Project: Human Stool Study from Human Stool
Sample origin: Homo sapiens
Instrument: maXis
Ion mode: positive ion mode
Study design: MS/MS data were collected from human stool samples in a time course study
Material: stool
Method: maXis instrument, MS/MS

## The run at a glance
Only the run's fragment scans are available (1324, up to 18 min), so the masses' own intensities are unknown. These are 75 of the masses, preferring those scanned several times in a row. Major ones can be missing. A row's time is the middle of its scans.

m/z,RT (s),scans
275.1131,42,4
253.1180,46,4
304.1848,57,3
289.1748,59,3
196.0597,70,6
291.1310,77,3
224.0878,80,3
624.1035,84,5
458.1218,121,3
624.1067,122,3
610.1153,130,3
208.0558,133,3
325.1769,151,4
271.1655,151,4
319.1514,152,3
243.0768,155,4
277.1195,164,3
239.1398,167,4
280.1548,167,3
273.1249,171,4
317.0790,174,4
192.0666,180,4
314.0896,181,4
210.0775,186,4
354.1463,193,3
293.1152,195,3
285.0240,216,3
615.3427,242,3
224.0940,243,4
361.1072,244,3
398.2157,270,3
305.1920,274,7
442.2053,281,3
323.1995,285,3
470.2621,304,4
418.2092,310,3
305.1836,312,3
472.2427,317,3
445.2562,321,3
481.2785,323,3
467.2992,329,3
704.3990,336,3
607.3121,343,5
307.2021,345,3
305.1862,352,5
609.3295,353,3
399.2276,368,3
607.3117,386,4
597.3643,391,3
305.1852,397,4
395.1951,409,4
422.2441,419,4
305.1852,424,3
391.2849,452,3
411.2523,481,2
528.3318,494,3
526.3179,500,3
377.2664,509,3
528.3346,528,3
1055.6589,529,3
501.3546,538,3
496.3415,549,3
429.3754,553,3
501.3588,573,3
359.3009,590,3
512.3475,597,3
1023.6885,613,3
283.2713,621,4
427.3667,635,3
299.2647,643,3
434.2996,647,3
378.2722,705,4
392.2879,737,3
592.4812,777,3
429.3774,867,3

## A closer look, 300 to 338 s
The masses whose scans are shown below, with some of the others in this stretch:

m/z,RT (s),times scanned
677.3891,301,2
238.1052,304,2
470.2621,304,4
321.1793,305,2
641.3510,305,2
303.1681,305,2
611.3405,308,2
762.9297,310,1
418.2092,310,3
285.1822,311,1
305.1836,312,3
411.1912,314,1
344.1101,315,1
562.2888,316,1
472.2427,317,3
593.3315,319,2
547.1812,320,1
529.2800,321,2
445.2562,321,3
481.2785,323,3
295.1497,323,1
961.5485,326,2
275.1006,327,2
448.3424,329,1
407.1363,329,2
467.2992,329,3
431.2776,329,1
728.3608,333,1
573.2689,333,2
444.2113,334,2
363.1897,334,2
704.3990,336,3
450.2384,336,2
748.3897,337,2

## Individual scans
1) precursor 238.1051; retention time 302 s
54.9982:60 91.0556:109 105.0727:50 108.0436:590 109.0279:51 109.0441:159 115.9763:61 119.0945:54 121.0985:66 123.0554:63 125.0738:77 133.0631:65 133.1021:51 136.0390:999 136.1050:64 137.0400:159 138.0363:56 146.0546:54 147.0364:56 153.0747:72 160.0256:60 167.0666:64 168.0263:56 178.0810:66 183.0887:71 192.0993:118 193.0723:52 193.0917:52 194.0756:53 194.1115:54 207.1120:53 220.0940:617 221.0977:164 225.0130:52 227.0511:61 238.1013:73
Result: Ion C12H16NO4+, likely [M+H]+ of C12H15NO4; structure open. This scan alone may not settle the call. Confidence 0.86.
Assigned peaks:
- 108.0436 C6H6NO+
- 109.0279 C6H5O2+
- 133.0631 C9H9O+
- 133.1021 C10H13+
- 136.0390 C7H6NO2+

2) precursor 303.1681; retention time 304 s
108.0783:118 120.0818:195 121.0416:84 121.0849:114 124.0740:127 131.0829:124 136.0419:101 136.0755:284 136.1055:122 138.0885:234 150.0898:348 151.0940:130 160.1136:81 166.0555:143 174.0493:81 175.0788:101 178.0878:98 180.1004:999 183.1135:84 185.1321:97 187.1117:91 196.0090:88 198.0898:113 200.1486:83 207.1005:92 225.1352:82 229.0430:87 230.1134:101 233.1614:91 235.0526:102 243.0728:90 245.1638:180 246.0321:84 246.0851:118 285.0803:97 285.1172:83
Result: Ion C17H23N2O3+, likely [M+H]+ of C17H22N2O3; structure open. This scan alone may not settle the call. Confidence 0.72.
Assigned peaks:
- 120.0818 C8H10N+
- 121.0849 C5H13O3+
- 124.0740 C7H10NO+
- 136.0755 C8H10NO+
- 150.0898 C9H12NO+
- 180.1004 C10H14NO2+
- 183.1135 C9H15N2O2+
- 185.1321 C14H17+
- 187.1117 C13H15O+
- 198.0898 C13H12NO+
- 207.1005 C12H15O3+ loss of C5H8N2
- 245.1638 C15H21N2O+ loss of C2H2O2

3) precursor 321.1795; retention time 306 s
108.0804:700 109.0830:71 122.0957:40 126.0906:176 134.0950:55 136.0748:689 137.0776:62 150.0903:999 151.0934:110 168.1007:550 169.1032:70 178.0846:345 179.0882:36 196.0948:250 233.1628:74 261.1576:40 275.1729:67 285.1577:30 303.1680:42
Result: Ion C17H25N2O4+, likely [M+H]+ of C17H24N2O4; structure open. Confidence 0.90.
Assigned peaks:
- 108.0804 C7H10N+
- 126.0906 C7H12NO+
- 134.0950 C9H12N+
- 136.0748 C8H10NO+
- 150.0903 C9H12NO+
- 168.1007 C9H14NO2+
- 178.0846 C10H12NO2+
- 196.0948 C10H14NO3+
- 233.1628 C14H21N2O+ loss of C3H4O3
- 261.1576 C15H21N2O2+ loss of C2H4O2
- 275.1729 C16H23N2O2+ loss of CH2O2
- 303.1680 C17H23N2O3+ loss of H2O

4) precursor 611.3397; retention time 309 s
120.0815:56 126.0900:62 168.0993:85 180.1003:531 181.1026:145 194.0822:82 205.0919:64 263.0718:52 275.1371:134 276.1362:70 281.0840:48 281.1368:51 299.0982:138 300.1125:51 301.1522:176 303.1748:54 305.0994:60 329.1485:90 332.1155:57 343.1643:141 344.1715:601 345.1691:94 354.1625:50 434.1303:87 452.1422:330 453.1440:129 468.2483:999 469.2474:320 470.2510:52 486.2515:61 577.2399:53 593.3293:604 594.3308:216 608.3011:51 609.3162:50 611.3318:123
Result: Ion C33H47N4O7+, likely [M+H]+ of C33H46N4O7; structure open. Confidence 0.93.
Assigned peaks:
- 120.0815 C8H10N+
- 126.0900 C7H12NO+
- 194.0822 C10H12NO3+
- 205.0919 C6H13N4O4+
- 275.1371 C15H19N2O3+
- 299.0982 C11H15N4O6+
- 300.1125 C19H14N3O+
- 303.1748 C22H23O+
- 305.0994 C16H17O6+
- 329.1485 C18H21N2O4+
- 332.1155 C23H14N3+
- 343.1643 C19H23N2O4+
- 344.1715 C16H26NO7+
- 354.1625 C16H24N3O6+
- 593.3293 C33H45N4O6+ loss of H2O
Chance of each structure for C33H46N4O7 [M+H]+:
- CCC1C(C=C2NC(Cc3[nH]c(CC4NC(=O)C(C(C)O)=C4C)c(C)c3CCC(=O)O)=C(CCC(=O)O)C2C)NC(=O)C1C (6%)
- CC=C1C(O)NC(Cc2[nH]c(C=c3[nH]c(=C(O)C4NC(=O)C(C)C4CC)c(C)c3CCC(=O)O)c(CCC(=O)O)c2C)C1C (6%)
- none of these (88%)

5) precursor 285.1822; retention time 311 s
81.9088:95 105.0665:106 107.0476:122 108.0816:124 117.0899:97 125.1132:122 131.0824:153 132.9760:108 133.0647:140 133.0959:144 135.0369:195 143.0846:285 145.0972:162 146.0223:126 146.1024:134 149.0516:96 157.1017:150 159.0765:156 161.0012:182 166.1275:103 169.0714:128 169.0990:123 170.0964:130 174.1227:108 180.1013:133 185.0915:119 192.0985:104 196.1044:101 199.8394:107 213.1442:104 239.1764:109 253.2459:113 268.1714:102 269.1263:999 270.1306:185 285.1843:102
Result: Neutral losses: CH2O2 to 239.1764. Low-mass fragments fit 133.0959 C5H13N2O2+, 108.0816 C7H10N+.

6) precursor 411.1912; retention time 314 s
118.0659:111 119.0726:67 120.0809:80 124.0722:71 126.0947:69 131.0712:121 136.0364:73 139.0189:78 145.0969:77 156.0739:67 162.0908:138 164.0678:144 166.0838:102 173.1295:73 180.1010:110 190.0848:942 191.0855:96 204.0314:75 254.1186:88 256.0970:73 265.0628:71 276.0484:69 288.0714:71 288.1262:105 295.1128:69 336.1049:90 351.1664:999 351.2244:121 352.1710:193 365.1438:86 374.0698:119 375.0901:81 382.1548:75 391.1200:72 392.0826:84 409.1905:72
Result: Ion C23H27N2O5+, likely [M+H]+ of C23H26N2O5; structure open. Confidence 0.87. Likely class: Carboxylic acids and derivatives.
Assigned peaks:
- 118.0659 C8H8N+
- 120.0809 C8H10N+
- 131.0712 C6H11O3+
- 145.0969 C6H13N2O2+
- 162.0908 C10H12NO+
- 173.1295 C8H17N2O2+
- 180.1010 C10H14NO2+
- 190.0848 C11H12NO2+
- 254.1186 C16H16NO2+
- 256.0970 C15H14NO3+
- 295.1128 C22H15O+
- 351.1664 C21H23N2O3+ loss of C2H4O2
Chance of each structure for C23H26N2O5 [M+H]+:
- COC(=O)C(CCc1ccccc1)NC1CCc2ccccc2N(CC(=O)O)C1=O (in silico) (20%)
- none of these (80%)

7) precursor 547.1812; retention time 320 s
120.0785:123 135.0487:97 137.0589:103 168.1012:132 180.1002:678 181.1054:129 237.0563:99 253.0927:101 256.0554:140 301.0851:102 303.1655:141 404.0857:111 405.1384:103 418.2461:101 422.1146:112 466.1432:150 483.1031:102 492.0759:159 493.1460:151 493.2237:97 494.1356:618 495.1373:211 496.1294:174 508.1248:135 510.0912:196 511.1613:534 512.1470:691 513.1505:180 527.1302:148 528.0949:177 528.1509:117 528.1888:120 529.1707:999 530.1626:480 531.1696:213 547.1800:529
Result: Neutral losses: H2O to 529.1707, 2 H2O to 511.1613, 3 H2O to 493.1460. Candidate ion formulas, none certain: C28H27N4O8+ 0.11.

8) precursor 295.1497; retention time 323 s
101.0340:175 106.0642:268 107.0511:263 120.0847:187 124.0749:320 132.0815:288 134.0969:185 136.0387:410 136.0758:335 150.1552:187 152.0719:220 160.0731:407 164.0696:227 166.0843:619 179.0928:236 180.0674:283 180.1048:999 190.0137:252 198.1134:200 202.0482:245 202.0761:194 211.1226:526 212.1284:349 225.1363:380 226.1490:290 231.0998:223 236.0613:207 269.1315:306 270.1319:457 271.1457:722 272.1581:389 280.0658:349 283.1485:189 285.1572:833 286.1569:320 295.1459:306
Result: Low-mass fragments fit 134.0969 C9H12N+, 132.0815 C9H10N+.

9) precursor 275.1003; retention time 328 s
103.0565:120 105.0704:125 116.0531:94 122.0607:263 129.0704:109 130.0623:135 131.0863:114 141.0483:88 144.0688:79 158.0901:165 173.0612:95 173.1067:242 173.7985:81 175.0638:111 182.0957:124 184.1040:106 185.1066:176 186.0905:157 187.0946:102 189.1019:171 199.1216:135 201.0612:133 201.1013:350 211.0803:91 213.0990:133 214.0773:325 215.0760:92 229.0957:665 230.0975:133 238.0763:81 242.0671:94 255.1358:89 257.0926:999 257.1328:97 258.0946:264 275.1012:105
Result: Ion C14H15N2O4+, likely [M+H]+ of C14H14N2O4; structure open. This scan alone may not settle the call. Confidence 0.87.
Assigned peaks:
- 105.0704 C8H9+
- 122.0607 C7H8NO+
- 129.0704 C10H9+
- 131.0863 C10H11+
- 173.1067 C11H13N2+
- 182.0957 C13H12N+ loss of CH3NO4
- 185.1066 C12H13N2+ loss of C2H2O4
- 186.0905 C12H12NO+ loss of C2H3NO3
- 189.1019 C11H13N2O+ loss of C3H2O3
- 201.1013 C12H13N2O+ loss of C2H2O3
- 229.0957 C13H13N2O2+ loss of CH2O2
- 257.0926 C14H13N2O3+ loss of H2O
- 275.1012 precursor

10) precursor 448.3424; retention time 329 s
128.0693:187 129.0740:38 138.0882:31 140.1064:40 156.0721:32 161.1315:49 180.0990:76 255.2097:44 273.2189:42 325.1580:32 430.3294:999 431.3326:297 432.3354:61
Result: Composition C27H46NO4+; not identified further. Confidence 1.00. Likely class: Steroids and steroid derivatives.
Assigned peaks:
- 128.0693 C6H10NO2+
- 161.1315 C12H17+
- 255.2097 C19H27+
- 273.2189 C19H29O+
- 430.3294 C27H44NO3+ loss of H2O

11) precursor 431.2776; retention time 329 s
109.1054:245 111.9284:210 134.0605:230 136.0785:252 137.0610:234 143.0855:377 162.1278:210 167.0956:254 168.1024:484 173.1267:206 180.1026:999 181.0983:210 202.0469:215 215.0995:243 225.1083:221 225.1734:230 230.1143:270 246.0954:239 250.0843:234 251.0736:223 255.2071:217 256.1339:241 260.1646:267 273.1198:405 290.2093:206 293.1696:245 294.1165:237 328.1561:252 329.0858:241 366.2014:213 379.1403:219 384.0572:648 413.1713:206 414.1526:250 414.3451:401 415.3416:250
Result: Low-mass fragments fit 162.1278 C11H16N+, 143.0855 C11H11+.

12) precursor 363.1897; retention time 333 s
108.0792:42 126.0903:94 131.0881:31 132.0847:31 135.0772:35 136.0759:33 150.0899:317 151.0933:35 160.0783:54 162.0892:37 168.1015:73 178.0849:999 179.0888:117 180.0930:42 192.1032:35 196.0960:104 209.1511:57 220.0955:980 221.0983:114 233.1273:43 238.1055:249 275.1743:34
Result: Composition C19H27N2O5+; not identified further. Confidence 0.91.
Assigned peaks:
- 108.0792 C7H10N+
- 126.0903 C7H12NO+
- 150.0899 C9H12NO+
- 168.1015 C9H14NO2+
- 178.0849 C10H12NO2+
- 196.0960 C10H14NO3+
- 209.1511 C13H21O2+
- 220.0955 C12H14NO3+
- 233.1273 C13H17N2O2+
- 238.1055 C12H16NO4+

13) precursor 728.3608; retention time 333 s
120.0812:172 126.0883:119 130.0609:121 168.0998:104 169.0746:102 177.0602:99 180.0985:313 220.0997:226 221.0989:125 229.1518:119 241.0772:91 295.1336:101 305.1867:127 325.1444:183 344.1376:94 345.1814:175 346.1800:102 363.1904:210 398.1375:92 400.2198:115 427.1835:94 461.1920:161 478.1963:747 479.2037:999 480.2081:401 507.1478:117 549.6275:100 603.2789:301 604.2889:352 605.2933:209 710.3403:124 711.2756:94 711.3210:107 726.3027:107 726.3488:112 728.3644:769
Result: Low-mass fragments fit 120.0812 C8H10N+. Possible markers: 120.0812 (phenylalanine immonium).

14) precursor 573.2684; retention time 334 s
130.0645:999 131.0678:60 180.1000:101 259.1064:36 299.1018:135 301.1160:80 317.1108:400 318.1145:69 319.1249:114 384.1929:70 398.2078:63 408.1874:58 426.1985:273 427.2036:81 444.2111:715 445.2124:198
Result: Best ion formula, uncertain: C32H37N4O6+. Confidence 0.61.
Assigned peaks:
- 130.0645 C9H8N+
- 299.1018 C16H15N2O4+
- 317.1108 C16H17N2O5+
- 319.1249 C23H15N2+
- 408.1874 C23H26N3O4+
- 444.2111 C23H30N3O6+

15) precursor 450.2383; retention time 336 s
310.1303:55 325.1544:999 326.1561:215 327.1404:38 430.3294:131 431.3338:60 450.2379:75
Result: Candidate ion formulas, none certain: C26H32N3O4+ 0.18.

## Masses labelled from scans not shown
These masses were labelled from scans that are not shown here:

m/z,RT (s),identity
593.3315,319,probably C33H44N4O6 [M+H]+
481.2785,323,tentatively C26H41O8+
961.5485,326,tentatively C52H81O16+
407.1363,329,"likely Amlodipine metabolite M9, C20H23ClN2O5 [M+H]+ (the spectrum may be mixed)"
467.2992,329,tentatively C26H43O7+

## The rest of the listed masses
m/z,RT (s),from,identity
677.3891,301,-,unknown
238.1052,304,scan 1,probably C12H15NO4 [M+H]+
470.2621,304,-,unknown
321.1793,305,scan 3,probably C17H24N2O4 [M+H]+
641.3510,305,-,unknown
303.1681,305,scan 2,probably C17H22N2O3 [M+H]+
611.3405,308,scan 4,probably C33H46N4O7 [M+H]+
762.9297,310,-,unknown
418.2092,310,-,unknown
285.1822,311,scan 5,unknown
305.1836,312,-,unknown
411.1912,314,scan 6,probably C23H26N2O5 [M+H]+
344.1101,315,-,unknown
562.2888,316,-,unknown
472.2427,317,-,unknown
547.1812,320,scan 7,unknown
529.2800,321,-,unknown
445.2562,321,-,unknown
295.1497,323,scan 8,unknown
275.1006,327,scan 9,probably C14H14N2O4 [M+H]+
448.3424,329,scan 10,C27H46NO4+
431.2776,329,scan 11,unknown
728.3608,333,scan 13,unknown
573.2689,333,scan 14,tentatively C32H37N4O6+
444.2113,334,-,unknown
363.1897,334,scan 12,C19H27N2O5+
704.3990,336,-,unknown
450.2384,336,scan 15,unknown
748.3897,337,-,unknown